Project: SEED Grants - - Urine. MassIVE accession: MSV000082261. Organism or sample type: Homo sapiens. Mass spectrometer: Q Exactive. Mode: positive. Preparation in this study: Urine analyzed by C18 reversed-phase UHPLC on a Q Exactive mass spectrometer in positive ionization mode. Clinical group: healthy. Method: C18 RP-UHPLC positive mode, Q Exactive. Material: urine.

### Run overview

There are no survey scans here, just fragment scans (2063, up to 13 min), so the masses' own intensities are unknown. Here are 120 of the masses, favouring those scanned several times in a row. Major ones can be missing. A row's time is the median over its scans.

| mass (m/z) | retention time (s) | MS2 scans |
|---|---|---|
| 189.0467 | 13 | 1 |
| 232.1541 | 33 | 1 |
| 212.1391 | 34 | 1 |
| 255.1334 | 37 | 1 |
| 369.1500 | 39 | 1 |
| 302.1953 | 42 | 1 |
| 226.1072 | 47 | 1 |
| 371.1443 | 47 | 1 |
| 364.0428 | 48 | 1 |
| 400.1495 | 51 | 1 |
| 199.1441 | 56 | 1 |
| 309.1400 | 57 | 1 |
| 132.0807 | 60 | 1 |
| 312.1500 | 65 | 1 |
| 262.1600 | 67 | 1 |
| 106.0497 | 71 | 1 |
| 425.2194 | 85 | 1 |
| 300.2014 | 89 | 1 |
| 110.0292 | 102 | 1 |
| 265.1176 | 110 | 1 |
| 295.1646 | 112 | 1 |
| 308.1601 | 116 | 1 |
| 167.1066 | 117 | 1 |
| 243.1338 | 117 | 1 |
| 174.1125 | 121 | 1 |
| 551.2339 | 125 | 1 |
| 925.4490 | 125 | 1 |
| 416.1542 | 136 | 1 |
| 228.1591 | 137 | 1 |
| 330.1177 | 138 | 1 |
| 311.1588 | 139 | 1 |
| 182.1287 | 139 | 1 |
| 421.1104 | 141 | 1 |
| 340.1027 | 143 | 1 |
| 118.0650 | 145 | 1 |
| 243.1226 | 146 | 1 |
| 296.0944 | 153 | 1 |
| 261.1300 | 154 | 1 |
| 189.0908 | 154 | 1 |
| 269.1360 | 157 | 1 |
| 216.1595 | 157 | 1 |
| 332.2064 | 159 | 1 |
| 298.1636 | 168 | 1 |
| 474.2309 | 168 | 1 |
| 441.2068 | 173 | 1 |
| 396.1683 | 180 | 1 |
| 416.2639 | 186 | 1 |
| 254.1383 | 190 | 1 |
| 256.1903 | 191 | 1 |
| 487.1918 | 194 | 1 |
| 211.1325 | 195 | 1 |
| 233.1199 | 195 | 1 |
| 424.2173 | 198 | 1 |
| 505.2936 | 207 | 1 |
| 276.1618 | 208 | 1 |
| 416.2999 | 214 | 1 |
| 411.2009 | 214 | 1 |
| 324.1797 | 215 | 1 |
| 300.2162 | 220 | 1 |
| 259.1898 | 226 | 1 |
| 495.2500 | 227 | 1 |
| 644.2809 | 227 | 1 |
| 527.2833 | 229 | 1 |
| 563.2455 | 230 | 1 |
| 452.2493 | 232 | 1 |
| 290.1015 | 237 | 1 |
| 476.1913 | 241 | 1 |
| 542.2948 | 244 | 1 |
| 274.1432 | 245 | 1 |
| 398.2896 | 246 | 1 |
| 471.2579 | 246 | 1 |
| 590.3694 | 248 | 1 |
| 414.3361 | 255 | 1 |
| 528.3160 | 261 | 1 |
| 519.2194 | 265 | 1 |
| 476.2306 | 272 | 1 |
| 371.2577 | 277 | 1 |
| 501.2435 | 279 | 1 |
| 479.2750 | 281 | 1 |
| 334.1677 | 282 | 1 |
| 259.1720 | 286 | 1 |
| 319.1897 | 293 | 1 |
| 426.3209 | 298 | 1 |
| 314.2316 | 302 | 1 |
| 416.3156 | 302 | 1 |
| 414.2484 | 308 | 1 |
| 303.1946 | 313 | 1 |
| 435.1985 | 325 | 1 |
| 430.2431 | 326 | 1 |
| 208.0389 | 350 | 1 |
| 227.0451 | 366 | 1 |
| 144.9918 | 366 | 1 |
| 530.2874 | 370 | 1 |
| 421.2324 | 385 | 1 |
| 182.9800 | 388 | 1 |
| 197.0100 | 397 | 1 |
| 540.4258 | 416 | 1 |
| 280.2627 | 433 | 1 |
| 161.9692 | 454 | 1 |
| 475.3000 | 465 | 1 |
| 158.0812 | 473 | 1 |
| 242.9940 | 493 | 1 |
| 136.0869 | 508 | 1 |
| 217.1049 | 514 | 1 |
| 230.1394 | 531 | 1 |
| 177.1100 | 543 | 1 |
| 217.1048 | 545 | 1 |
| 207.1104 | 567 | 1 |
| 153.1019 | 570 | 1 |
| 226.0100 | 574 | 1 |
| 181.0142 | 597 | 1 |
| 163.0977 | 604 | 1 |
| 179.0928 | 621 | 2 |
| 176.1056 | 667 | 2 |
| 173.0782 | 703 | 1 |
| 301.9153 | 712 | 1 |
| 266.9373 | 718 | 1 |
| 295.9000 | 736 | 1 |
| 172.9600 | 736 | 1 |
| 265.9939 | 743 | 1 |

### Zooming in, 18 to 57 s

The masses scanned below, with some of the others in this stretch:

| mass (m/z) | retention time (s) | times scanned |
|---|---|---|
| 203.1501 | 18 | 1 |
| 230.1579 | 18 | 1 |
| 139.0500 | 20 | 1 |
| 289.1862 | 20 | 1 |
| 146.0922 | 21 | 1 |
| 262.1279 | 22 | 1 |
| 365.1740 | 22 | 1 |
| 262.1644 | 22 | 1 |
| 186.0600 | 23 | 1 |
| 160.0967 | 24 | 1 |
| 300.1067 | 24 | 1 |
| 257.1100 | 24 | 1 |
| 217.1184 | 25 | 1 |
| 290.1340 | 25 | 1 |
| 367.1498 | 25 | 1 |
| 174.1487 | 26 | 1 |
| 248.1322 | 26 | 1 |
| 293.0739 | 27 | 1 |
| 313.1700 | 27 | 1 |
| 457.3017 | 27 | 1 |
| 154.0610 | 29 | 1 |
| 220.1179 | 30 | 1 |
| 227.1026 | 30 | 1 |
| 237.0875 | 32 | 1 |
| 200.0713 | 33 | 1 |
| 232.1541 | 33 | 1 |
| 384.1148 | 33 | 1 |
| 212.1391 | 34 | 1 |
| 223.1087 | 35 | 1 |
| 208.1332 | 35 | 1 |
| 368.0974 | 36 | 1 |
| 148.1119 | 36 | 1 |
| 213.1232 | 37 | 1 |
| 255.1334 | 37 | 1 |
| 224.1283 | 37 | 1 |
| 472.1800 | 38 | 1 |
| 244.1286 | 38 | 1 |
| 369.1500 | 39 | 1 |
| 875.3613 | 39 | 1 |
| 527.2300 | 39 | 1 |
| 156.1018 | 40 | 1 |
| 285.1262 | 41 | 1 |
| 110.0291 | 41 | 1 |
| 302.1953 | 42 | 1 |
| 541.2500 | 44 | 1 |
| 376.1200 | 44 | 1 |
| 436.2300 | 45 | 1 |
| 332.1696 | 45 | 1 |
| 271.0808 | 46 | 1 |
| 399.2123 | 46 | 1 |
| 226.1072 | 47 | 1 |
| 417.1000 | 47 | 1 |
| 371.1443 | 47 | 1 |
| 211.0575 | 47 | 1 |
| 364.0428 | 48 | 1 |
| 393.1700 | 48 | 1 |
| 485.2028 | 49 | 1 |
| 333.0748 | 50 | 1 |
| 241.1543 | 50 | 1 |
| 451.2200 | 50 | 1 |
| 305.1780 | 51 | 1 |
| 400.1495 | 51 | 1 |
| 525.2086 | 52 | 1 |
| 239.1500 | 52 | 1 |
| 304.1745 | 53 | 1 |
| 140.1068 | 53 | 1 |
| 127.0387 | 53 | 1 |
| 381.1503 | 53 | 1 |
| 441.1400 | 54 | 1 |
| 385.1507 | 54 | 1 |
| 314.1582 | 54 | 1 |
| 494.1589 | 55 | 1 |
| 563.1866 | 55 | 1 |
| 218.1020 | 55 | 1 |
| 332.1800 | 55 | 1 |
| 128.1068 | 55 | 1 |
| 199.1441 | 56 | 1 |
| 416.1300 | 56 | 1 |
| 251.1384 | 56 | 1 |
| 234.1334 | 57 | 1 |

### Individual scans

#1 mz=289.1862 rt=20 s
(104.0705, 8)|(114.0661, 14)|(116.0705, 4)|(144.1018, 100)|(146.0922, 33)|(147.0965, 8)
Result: Small ions: 146.0922 C5H12N3O2+, 144.1018 C7H14NO2+, 114.0661 C4H8N3O+, 104.0705 C4H10NO2+. Tentative formulas, best first: C12H25N4O4+, score 0.35. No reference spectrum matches.

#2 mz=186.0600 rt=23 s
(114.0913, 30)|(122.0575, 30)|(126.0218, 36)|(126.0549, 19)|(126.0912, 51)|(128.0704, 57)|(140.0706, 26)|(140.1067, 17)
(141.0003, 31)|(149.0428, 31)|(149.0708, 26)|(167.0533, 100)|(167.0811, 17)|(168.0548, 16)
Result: Small ions: 140.0706 C7H10NO2+, 128.0704 C6H10NO2+, 126.0912 C7H12NO+, 126.0549 C6H8NO2+, 114.0913 C6H12NO+. No confident formula. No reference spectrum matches.

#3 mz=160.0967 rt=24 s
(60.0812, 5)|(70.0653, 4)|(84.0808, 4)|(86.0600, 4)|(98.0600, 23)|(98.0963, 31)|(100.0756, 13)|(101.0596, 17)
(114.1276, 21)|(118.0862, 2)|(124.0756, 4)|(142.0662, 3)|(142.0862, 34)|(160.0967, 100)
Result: Ion C7H14NO3+, likely [M+H]+ of C7H13NO3; structure open. Confidence 0.80.
Annotated peaks: 60.0812: C3H10N+ (C4H4O3 lost); 70.0653: C4H8N+ (C3H6O3 lost); 84.0808: C5H10N+ (C2H4O3 lost); 86.0600: C4H8NO+ (C3H6O2 lost); 98.0600: C5H8NO+ (C2H6O2 lost); 98.0963: C6H12N+ (CH2O3 lost); 100.0756: C5H10NO+ (C2H4O2 lost); 101.0596: C5H9O2+ (C2H5NO lost); 118.0862: C5H12NO2+ (C2H2O lost); 124.0756: C7H10NO+ (2 H2O lost); 142.0862: C7H12NO2+ (H2O lost); 160.0967: precursor

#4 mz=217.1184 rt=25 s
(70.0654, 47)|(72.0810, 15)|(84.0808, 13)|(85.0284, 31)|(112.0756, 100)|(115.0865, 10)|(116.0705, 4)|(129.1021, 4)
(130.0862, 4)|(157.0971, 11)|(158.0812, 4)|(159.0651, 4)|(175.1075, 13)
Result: Putatively 2,5-Bis(acetylamino)pentanoic acid (C9H16N2O4, [M+H]+): CC(=O)NCCCC(NC(C)=O)C(=O)O. Belongs to Organic acids and derivatives > Carboxylic acids and derivatives.
Annotated peaks: 70.0654: C4H8N+ (C5H9NO4 lost); 72.0810: C4H10N+ (C5H7NO4 lost); 84.0808: C5H10N+ (C4H7NO4 lost); 85.0284: C4H5O2+ (C5H12N2O2 lost); 112.0756: C6H10NO+ (C3H7NO3 lost); 115.0865: C5H11N2O+ (C4H6O3 lost); 116.0705: C5H10NO2+ (C4H7NO2 lost); 129.1021: C6H13N2O+ (C3H4O3 lost); 130.0862: C6H12NO2+ (C3H5NO2 lost); 157.0971: C7H13N2O2+ (C2H4O2 lost); 158.0812: C7H12NO3+ (C2H5NO lost); 159.0651: C7H11O4+ (C2H6N2 lost); 175.1075: C7H15N2O3+ (C2H2O lost)

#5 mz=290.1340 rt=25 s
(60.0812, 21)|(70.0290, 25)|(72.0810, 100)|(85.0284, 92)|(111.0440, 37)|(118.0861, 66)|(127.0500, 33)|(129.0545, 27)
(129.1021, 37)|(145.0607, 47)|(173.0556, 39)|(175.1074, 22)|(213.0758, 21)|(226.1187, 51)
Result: Ion C11H20N3O6+, likely [M+H]+ of C11H19N3O6; structure open. Confidence 1.00.
Possible structures for C11H19N3O6 [M+H]+ (probability): Asp-Gly-Val, CC(C)C(NC(=O)CNC(=O)C(N)CC(=O)O)C(=O)O 8%; CC(C)C(NC(=O)CNC(=O)CC(N)C(=O)O)C(=O)O (in silico) 3%; other 89%
Annotated peaks: 60.0812: C3H10N+; 70.0290: C3H4NO+; 72.0810: C4H10N+; 85.0284: C4H5O2+; 111.0440: C6H7O2+ (C5H13N3O4 lost); 118.0861: C5H12NO2+ (C6H8N2O4 lost); 127.0500: C5H7N2O2+ (C6H13NO4 lost); 129.0545: C6H9O3+ (C5H11N3O3 lost); 129.1021: C6H13N2O+ (C5H7NO5 lost); 145.0607: C5H9N2O3+ (C6H11NO3 lost); 173.0556: C6H9N2O4+ (C5H11NO2 lost); 175.1074: C7H15N2O3+ (C4H5NO3 lost); 213.0758: C10H13O5+ (CH7N3O lost); 226.1187: C10H16N3O3+ (CH2O2 + H2O lost)

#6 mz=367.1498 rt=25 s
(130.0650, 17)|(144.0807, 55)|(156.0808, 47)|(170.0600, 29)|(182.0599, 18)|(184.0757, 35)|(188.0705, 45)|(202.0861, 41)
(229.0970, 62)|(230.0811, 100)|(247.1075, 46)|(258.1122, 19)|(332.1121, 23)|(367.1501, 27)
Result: Level 3: C17H22N2O7 | [M+H]+ | 1-beta-D-Glucopyranosyl-L-tryptophan or isomer | OC1C(CO)OC(n2cc(CC(N)C(=O)O)c3ccccc32)C(O)C1O. (Nucleosides, nucleotides, and analogues > Nucleoside and nucleotide analogues).
Annotated peaks: 130.0650: C9H8N+; 144.0807: C10H10N+; 156.0808: C11H10N+; 170.0600: C11H8NO+ (C6H15NO6 lost); 182.0599: C12H8NO+; 184.0757: C12H10NO+ (C5H13NO6 lost); 188.0705: C11H10NO2+ (C6H13NO5 lost); 202.0861: C12H12NO2+ (C5H11NO5 lost); 229.0970: C13H13N2O2+ (C4H10O5 lost); 230.0811: C13H12NO3+ (C4H11NO4 lost); 258.1122: C15H16NO3+ (C2H7NO4 lost); 332.1121: C17H18NO6+ (H2O + NH3 lost); 367.1501: precursor

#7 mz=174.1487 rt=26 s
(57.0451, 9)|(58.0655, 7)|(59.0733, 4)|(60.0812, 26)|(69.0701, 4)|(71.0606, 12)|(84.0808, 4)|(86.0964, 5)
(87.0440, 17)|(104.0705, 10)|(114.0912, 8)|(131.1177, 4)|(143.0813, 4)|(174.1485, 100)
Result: Composition C9H20NO2+; not identified further. Confidence 1.00.
Annotated peaks: 58.0655: C3H8N+ (C6H12O2 lost); 60.0812: C3H10N+ (C6H10O2 lost); 69.0701: C5H9+ (C4H11NO2 lost); 84.0808: C5H10N+ (C4H10O2 lost); 86.0964: C5H12N+ (C4H8O2 lost); 87.0440: C4H7O2+ (C5H13N lost); 104.0705: C4H10NO2+ (C5H10 lost); 114.0912: C6H12NO+ (C3H8O lost); 174.1485: precursor

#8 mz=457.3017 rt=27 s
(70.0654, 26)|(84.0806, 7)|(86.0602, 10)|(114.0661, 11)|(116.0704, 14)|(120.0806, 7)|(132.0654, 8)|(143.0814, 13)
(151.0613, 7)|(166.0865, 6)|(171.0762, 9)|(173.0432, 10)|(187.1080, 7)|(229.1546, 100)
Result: Possibly a dimer of the ion at 229.1546. Small ions: 171.0762 C7H11N2O3+, 166.0865 C9H12NO2+, 151.0613 C6H7N4O+, 143.0814 C6H11N2O2+, 132.0654 C5H10NO3+, 120.0806 C8H10N+, 116.0704 C5H10NO2+, 114.0661 C4H8N3O+, 86.0602 C4H8NO+, 84.0806 C5H10N+, 70.0654 C4H8N+. Tentative formulas, best first: C22H41N4O6+, score 0.36. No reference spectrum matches.

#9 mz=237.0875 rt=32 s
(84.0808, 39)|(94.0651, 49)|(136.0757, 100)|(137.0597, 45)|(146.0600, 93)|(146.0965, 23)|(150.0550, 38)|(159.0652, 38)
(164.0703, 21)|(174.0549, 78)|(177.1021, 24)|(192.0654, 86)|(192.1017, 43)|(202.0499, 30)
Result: [M+H]+ of C11H12N2O4; best candidate, uncertain: Formylkynurenine, NC(CC(=O)c1ccccc1NC=O)C(=O)O. This scan alone may not settle the call. Confidence 0.68.
Possible structures for C11H12N2O4 [M+H]+ (probability): Formylkynurenine, NC(CC(=O)c1ccccc1NC=O)C(=O)O 68%; 4-(2-aminophenyl)-2-formamido-4-oxobutanoic acid, Nc1ccccc1C(=O)CC(NC=O)C(=O)O 5%; other 27%
Annotated peaks: 84.0808: C5H10N+ (C6H3NO4 lost); 94.0651: C6H8N+ (C5H5NO4 lost); 136.0757: C8H10NO+ (C3H3NO3 lost); 137.0597: C8H9O2+ (C3H4N2O2 lost); 146.0600: C9H8NO+ (C2H5NO3 lost); 146.0965: C10H12N+ (CHNO4 lost); 150.0550: C8H8NO2+ (C3H5NO2 lost); 159.0652: C7H11O4+ (C4H2N2 lost); 164.0703: C9H10NO2+ (C2H3NO2 lost); 174.0549: C10H8NO2+ (CH5NO2 lost); 192.0654: C10H10NO3+ (CH3NO lost); 202.0499: C11H8NO3+ (H2O + NH3 lost)

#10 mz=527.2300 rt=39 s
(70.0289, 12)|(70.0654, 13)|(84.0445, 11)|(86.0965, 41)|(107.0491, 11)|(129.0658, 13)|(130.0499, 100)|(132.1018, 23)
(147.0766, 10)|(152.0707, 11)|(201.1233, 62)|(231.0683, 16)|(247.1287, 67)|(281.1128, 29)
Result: Small ions: 152.0707 C8H10NO2+, 147.0766 C5H11N2O3+, 132.1018 C6H14NO2+, 130.0499 C5H8NO3+, 129.0658 C5H9N2O2+, 107.0491 C7H7O+, 86.0965 C5H12N+, 84.0445 C4H6NO+, 70.0654 C4H8N+, 70.0289 C3H4NO+. No confident formula. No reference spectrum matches.

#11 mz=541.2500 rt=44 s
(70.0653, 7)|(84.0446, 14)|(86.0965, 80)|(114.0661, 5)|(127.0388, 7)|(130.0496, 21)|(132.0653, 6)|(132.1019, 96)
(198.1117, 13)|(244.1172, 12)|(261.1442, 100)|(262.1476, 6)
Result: Small ions: 132.1019 C6H14NO2+, 132.0653 C5H10NO3+, 130.0496 C5H8NO3+, 127.0388 C6H7O3+, 86.0965 C5H12N+, 84.0446 C4H6NO+, 70.0653 C4H8N+. Tentative formulas, best first: C24H37N4O10+, score 0.24. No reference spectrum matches.

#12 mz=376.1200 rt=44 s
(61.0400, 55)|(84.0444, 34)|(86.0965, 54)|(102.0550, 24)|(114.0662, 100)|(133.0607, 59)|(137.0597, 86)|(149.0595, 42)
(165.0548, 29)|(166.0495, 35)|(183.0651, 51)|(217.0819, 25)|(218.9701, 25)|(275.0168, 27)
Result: Small ions: 114.0662 C4H8N3O+, 102.0550 C4H8NO2+, 86.0965 C5H12N+, 84.0444 C4H6NO+. No confident formula. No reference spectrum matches.

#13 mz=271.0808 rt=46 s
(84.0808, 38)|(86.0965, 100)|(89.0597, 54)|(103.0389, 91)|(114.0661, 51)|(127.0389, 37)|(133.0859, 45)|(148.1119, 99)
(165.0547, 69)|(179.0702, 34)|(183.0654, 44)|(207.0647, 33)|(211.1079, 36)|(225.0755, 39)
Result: Neutral losses: CH2O2 to 225.0755, CH2O2 + H2O to 207.0647. Small ions: 133.0859 C6H13O3+, 127.0389 C6H7O3+, 114.0661 C4H8N3O+, 103.0389 C4H7O3+, 89.0597 C4H9O2+, 84.0808 C5H10N+. No confident formula. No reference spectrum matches.

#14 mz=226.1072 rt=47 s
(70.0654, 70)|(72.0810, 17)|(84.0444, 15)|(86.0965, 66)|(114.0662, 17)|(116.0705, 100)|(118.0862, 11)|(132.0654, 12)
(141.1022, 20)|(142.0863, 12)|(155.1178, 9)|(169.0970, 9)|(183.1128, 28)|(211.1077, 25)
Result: Ion C11H16NO4+, likely [M+H]+ of C11H15NO4; structure open. Confidence 0.82. Class: Carboxylic acids and derivatives.
Annotated peaks: 70.0654: C4H8N+ (C7H8O4 lost); 72.0810: C4H10N+ (C7H6O4 lost); 84.0444: C4H6NO+ (C7H10O3 lost); 86.0965: C5H12N+ (C6H4O4 lost); 116.0705: C5H10NO2+ (C6H6O2 lost); 118.0862: C5H12NO2+ (C6H4O2 lost); 132.0654: C5H10NO3+ (C6H6O lost); 142.0863: C7H12NO2+ (C4H4O2 lost)

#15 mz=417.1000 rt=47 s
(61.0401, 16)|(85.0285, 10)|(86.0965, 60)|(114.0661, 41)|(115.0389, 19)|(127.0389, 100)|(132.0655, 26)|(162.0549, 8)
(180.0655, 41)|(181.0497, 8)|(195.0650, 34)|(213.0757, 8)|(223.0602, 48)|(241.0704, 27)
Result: Small ions: 132.0655 C5H10NO3+, 127.0389 C6H7O3+, 115.0389 C5H7O3+, 114.0661 C4H8N3O+, 86.0965 C5H12N+, 85.0285 C4H5O2+. Tentative formulas, best first: C13H17N6O10+, score 0.13. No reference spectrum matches.

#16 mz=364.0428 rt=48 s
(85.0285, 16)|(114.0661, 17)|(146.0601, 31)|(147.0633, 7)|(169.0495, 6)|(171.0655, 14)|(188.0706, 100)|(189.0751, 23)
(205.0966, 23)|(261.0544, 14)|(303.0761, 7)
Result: Small ions: 169.0495 C8H9O4+, 114.0661 C4H8N3O+, 85.0285 C4H5O2+. No confident formula. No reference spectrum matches.

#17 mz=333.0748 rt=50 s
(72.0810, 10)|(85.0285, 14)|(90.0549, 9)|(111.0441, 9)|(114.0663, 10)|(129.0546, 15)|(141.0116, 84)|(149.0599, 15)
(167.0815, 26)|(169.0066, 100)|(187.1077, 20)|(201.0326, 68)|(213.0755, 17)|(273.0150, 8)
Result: Likely COC(=O)Cc1cn(C2OC(CO)C(O)C2O)c(=S)[nH]c1=O (C12H16N2O7S, [M+H]+). Confidence 0.71. Class: Pyrimidine nucleosides.
Possible structures (probability): COC(=O)Cc1cn(C2OC(CO)C(O)C2O)c(=S)[nH]c1=O as [M+H]+ 71%; COC(=O)CSc1[nH]c(=O)cc[n+]1C1OC(CO)C(O)C1O as [M+H]+ 4%; other 25%
Annotated peaks: 72.0810: C4H10N+; 85.0285: C4H5O2+; 90.0549: C3H8NO2+; 111.0441: C6H7O2+; 129.0546: C6H9O3+; 141.0116: C5H5N2OS+ (C7H12O6 lost); 149.0599: C9H9O2+ (C3H8N2O5S lost); 167.0815: C8H11N2O2+ (C4H6O5S lost); 169.0066: C6H5N2O2S+ (C6H12O5 lost); 187.1077: C8H15N2O3+ (C4H2O4S lost); 201.0326: C7H9N2O3S+ (*n1cc(CC(=O)OC)c(=O)[nH]c1=S); 213.0755: C10H13O5+ (C2H4N2O2S lost)

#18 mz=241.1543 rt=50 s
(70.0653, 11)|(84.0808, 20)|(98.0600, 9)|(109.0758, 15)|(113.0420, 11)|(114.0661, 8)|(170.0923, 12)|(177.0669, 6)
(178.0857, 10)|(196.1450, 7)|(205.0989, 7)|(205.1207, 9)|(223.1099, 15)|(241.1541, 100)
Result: Tentative composition C12H21N2O3+. Confidence 0.86.
Annotated peaks: 70.0653: C4H8N+ (C8H13NO3 lost); 84.0808: C5H10N+ (C7H11NO3 lost); 98.0600: C5H8NO+ (C7H13NO2 lost); 109.0758: C6H9N2+ (C6H12O3 lost); 178.0857: C10H12NO2+; 241.1541: precursor

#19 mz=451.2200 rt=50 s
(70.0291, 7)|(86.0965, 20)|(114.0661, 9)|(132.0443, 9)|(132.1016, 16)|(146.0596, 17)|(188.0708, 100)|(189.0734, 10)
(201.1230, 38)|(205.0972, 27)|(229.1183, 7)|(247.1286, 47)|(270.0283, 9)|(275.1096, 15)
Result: Small ions: 132.1016 C6H14NO2+, 114.0661 C4H8N3O+, 86.0965 C5H12N+, 70.0291 C3H4NO+. No confident formula. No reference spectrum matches.

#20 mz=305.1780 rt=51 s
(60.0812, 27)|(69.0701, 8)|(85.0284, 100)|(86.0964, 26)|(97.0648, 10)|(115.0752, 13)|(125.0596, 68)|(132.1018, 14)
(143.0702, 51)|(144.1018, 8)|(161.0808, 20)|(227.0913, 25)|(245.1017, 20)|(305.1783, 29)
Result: Small ions: 161.0808 C7H13O4+, 143.0702 C7H11O3+, 132.1018 C6H14NO2+, 115.0752 C6H11O2+, 97.0648 C6H9O+, 86.0964 C5H12N+, 85.0284 C4H5O2+, 69.0701 C5H9+, 60.0812 C3H10N+. No confident formula. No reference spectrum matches.

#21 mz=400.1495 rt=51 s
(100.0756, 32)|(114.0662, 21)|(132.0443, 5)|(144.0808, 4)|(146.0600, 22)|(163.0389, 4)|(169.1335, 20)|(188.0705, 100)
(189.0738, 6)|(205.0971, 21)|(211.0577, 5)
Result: Tentative formulas, best first: C20H22N3O6+, score 0.64. If right, neutral C20H21N3O6, [M+H]+. Assuming C20H22N3O6+: peaks explained: 205.0971 C11H13N2O2+, 188.0705 C11H10NO2+, 163.0389 C9H7O3+, 146.0600 C9H8NO+, 144.0808 C10H10N+, 132.0443 C8H6NO+, 114.0662 C4H8N3O+, 100.0756 C5H10NO+. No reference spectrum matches.

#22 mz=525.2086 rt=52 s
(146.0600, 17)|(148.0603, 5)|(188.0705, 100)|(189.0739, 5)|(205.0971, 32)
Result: No confident formula. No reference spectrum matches.

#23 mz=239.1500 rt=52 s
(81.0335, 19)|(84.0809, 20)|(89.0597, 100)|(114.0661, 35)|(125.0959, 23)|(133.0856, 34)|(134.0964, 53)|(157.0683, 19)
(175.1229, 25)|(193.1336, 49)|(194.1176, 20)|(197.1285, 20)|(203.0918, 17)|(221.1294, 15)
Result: Small ions: 134.0964 C9H12N+, 133.0856 C6H13O3+, 114.0661 C4H8N3O+, 89.0597 C4H9O2+, 84.0809 C5H10N+. No confident formula. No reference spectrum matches.

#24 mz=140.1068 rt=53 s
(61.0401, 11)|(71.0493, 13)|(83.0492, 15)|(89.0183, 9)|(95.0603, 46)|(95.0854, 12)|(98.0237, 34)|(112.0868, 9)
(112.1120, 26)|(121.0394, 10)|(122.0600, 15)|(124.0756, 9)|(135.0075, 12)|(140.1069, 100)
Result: Tentative composition C8H14NO+.

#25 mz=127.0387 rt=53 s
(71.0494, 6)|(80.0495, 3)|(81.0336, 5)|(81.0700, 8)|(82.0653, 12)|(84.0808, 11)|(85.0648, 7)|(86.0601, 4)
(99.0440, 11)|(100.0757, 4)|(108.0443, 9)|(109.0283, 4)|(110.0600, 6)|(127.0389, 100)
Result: Neutral losses: H2O to 109.0283, CO to 99.0440, CH2O2 to 81.0336. Small ions: 109.0283 C6H5O2+, 99.0440 C5H7O2+, 81.0336 C5H5O+, 71.0494 C4H7O+. No confident formula. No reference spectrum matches.

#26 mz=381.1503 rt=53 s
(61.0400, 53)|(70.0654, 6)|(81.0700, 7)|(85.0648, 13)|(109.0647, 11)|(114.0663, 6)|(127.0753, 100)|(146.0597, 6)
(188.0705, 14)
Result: Tentative formulas, best first: C14H25N2O10+, score 0.65. If right, neutral C14H24N2O10, [M+H]+. Assuming C14H25N2O10+: assigned ions: 188.0705 C11H10NO2+, 146.0597 C9H8NO+, 127.0753 C7H11O2+, 109.0647 C7H9O+, 85.0648 C5H9O+, 81.0700 C6H9+, 70.0654 C4H8N+. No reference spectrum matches.

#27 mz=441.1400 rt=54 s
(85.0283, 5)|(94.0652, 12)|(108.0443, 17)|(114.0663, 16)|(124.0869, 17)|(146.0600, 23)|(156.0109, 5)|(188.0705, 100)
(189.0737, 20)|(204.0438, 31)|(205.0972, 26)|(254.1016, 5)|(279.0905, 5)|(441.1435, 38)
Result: Small ions: 124.0869 C6H10N3+, 114.0663 C4H8N3O+, 108.0443 C6H6NO+, 94.0652 C6H8N+, 85.0283 C4H5O2+. Tentative formulas, best first: C21H21N4O7+, score 0.41. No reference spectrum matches.

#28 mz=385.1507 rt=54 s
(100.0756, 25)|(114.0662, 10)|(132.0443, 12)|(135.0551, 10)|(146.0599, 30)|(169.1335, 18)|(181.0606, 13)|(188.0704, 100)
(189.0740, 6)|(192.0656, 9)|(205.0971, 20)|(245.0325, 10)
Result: Small ions: 169.1335 C9H17N2O+, 114.0662 C4H8N3O+, 100.0756 C5H10NO+. Tentative formulas, best first: C19H21N4O5+, score 0.38. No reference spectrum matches.

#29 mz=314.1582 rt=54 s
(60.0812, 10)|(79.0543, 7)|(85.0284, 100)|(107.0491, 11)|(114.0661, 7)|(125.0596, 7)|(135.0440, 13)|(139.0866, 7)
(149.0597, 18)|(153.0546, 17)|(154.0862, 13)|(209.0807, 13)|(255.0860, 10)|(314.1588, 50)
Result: Ion C15H24NO6+, likely [M+H]+ of C15H23NO6; structure open. Confidence 0.91. Class: Fatty Acyls.
Annotated peaks: 60.0812: C3H10N+; 79.0543: C6H7+; 85.0284: C4H5O2+; 107.0491: C7H7O+; 125.0596: C7H9O2+ (C8H15NO4 lost); 135.0440: C8H7O2+ (C7H17NO4 lost); 149.0597: C9H9O2+ (C6H15NO4 lost); 153.0546: C8H9O3+ (C7H15NO3 lost); 154.0862: C8H12NO2+ (C7H12O4 lost); 209.0807: C11H13O4+ (C4H11NO2 lost); 255.0860: C12H15O6+ (C3H9N lost); 314.1588: precursor

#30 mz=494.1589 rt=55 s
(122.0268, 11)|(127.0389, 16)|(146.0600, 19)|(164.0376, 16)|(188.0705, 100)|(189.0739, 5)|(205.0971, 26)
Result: Small ions: 127.0389 C6H7O3+. Tentative formulas, best first: C22H28N3O8S+, score 0.47. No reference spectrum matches.

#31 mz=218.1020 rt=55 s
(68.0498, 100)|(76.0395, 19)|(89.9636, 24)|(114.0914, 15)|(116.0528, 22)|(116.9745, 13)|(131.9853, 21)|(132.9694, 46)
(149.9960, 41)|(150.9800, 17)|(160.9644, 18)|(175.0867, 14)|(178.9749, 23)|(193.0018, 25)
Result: Ion C9H16NO5+, likely [M+H]+ of C9H15NO5; structure open. Much of the strong signal is not assigned to this ion.

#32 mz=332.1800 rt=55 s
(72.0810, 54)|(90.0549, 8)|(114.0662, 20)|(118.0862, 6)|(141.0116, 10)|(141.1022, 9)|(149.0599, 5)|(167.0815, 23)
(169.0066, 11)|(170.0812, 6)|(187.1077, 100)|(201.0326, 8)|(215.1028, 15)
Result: [M+H]+ of C14H25N3O6; a weak lead is Asp-Val-Val, CC(C)C(NC(=O)C(NC(=O)C(N)CC(=O)O)C(C)C)C(=O)O or something close to it. Confidence 0.51.
Possible structures for C14H25N3O6 [M+H]+ (probability): Asp-Val-Val, CC(C)C(NC(=O)C(NC(=O)C(N)CC(=O)O)C(C)C)C(=O)O 16%; Val-Asp-Val, CC(C)C(N)C(=O)NC(CC(=O)O)C(=O)NC(C(=O)O)C(C)C 3%; other 81%
Annotated peaks: 72.0810: C4H10N+; 90.0549: C3H8NO2+; 114.0662: C4H8N3O+; 118.0862: C5H12NO2+; 141.1022: C7H13N2O+ (C7H13NO5 lost); 149.0599: C9H9O2+; 167.0815: C8H11N2O2+ (C6H15NO4 lost); 170.0812: C8H12NO3+ (C6H14N2O3 lost); 187.1077: C8H15N2O3+ (C6H11NO3 lost); 215.1028: C9H15N2O4+ (C5H11NO2 lost)

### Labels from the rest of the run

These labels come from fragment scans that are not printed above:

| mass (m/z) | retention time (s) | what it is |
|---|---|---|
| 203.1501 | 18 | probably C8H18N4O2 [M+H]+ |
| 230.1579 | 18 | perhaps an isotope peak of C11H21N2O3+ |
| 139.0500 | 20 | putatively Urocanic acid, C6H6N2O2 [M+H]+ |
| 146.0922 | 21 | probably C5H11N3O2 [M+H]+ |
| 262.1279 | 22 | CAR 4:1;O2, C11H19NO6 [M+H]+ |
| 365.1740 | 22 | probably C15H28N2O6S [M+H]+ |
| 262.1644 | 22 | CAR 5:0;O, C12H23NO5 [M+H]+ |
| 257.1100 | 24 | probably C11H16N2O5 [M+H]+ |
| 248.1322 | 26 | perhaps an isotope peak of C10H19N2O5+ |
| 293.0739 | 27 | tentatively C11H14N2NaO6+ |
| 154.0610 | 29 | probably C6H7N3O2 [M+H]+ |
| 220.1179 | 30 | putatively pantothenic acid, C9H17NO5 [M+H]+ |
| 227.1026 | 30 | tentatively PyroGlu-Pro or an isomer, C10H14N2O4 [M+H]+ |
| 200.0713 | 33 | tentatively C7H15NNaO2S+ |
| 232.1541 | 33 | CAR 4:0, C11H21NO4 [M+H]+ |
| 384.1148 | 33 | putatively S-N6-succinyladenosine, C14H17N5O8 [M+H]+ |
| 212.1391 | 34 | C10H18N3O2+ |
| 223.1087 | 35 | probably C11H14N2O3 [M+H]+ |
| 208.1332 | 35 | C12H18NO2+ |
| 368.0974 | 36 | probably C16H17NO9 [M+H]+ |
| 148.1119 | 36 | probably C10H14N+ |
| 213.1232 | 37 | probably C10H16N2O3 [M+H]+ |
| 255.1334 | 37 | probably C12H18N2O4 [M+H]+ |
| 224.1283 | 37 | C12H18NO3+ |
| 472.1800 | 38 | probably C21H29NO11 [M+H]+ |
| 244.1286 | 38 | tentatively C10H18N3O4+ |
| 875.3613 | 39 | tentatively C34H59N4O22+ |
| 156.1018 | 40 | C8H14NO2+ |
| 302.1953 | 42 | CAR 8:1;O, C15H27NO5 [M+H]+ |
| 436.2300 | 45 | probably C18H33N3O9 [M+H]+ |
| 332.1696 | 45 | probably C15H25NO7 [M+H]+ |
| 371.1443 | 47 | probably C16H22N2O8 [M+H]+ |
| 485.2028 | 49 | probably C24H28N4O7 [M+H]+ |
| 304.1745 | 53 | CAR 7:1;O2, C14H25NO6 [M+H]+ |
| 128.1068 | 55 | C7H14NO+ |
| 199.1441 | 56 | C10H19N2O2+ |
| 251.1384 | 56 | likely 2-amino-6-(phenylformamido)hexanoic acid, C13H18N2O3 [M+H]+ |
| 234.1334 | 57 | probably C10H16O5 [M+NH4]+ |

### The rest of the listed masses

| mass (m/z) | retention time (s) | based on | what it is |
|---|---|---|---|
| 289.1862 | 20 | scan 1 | no label |
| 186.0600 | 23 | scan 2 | no label |
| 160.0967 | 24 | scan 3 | probably C7H13NO3 [M+H]+ |
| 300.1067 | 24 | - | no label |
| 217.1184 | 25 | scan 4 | putatively 2,5-Bis(acetylamino)pentanoic acid, C9H16N2O4 [M+H]+ |
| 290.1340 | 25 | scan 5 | probably C11H19N3O6 [M+H]+ |
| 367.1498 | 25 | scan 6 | tentatively 1-beta-D-Glucopyranosyl-L-tryptophan or an isomer, C17H22N2O7 [M+H]+ |
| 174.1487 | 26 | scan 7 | C9H20NO2+ |
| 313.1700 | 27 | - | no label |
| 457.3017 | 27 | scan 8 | no label |
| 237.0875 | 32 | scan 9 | tentatively Formylkynurenine, C11H12N2O4 [M+H]+ |
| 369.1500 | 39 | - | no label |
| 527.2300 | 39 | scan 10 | no label |
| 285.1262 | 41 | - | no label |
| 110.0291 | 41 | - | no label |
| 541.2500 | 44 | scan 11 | no label |
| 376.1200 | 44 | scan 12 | no label |
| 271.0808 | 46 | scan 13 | no label |
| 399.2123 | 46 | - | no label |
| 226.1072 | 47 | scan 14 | probably C11H15NO4 [M+H]+ |
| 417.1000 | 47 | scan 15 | no label |
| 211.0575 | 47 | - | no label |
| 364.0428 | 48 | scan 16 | no label |
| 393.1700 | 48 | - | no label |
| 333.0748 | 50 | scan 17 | likely COC(=O)Cc1cn(C2OC(CO)C(O)C2O)c(=S)[nH]c1=O, C12H16N2O7S [M+H]+ |
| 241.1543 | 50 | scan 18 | tentatively C12H21N2O3+ |
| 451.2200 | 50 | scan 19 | no label |
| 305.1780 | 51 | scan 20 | no label |
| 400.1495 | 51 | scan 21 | no label |
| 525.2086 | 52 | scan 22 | no label |
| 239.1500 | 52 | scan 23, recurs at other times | no label (perhaps background, or a peak's tail) |
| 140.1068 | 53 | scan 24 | tentatively C8H14NO+ |
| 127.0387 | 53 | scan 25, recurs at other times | no label (perhaps background, or a peak's tail) |
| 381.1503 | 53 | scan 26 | no label |
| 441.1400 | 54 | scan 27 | no label |
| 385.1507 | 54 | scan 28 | no label |
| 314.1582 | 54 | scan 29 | probably C15H23NO6 [M+H]+ |
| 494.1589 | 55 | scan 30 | no label |
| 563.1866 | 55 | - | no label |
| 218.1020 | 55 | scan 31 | probably C9H15NO5 [M+H]+ (the spectrum may be mixed) |
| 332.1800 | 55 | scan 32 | tentatively Asp-Val-Val or an isomer, C14H25N3O6 [M+H]+ |
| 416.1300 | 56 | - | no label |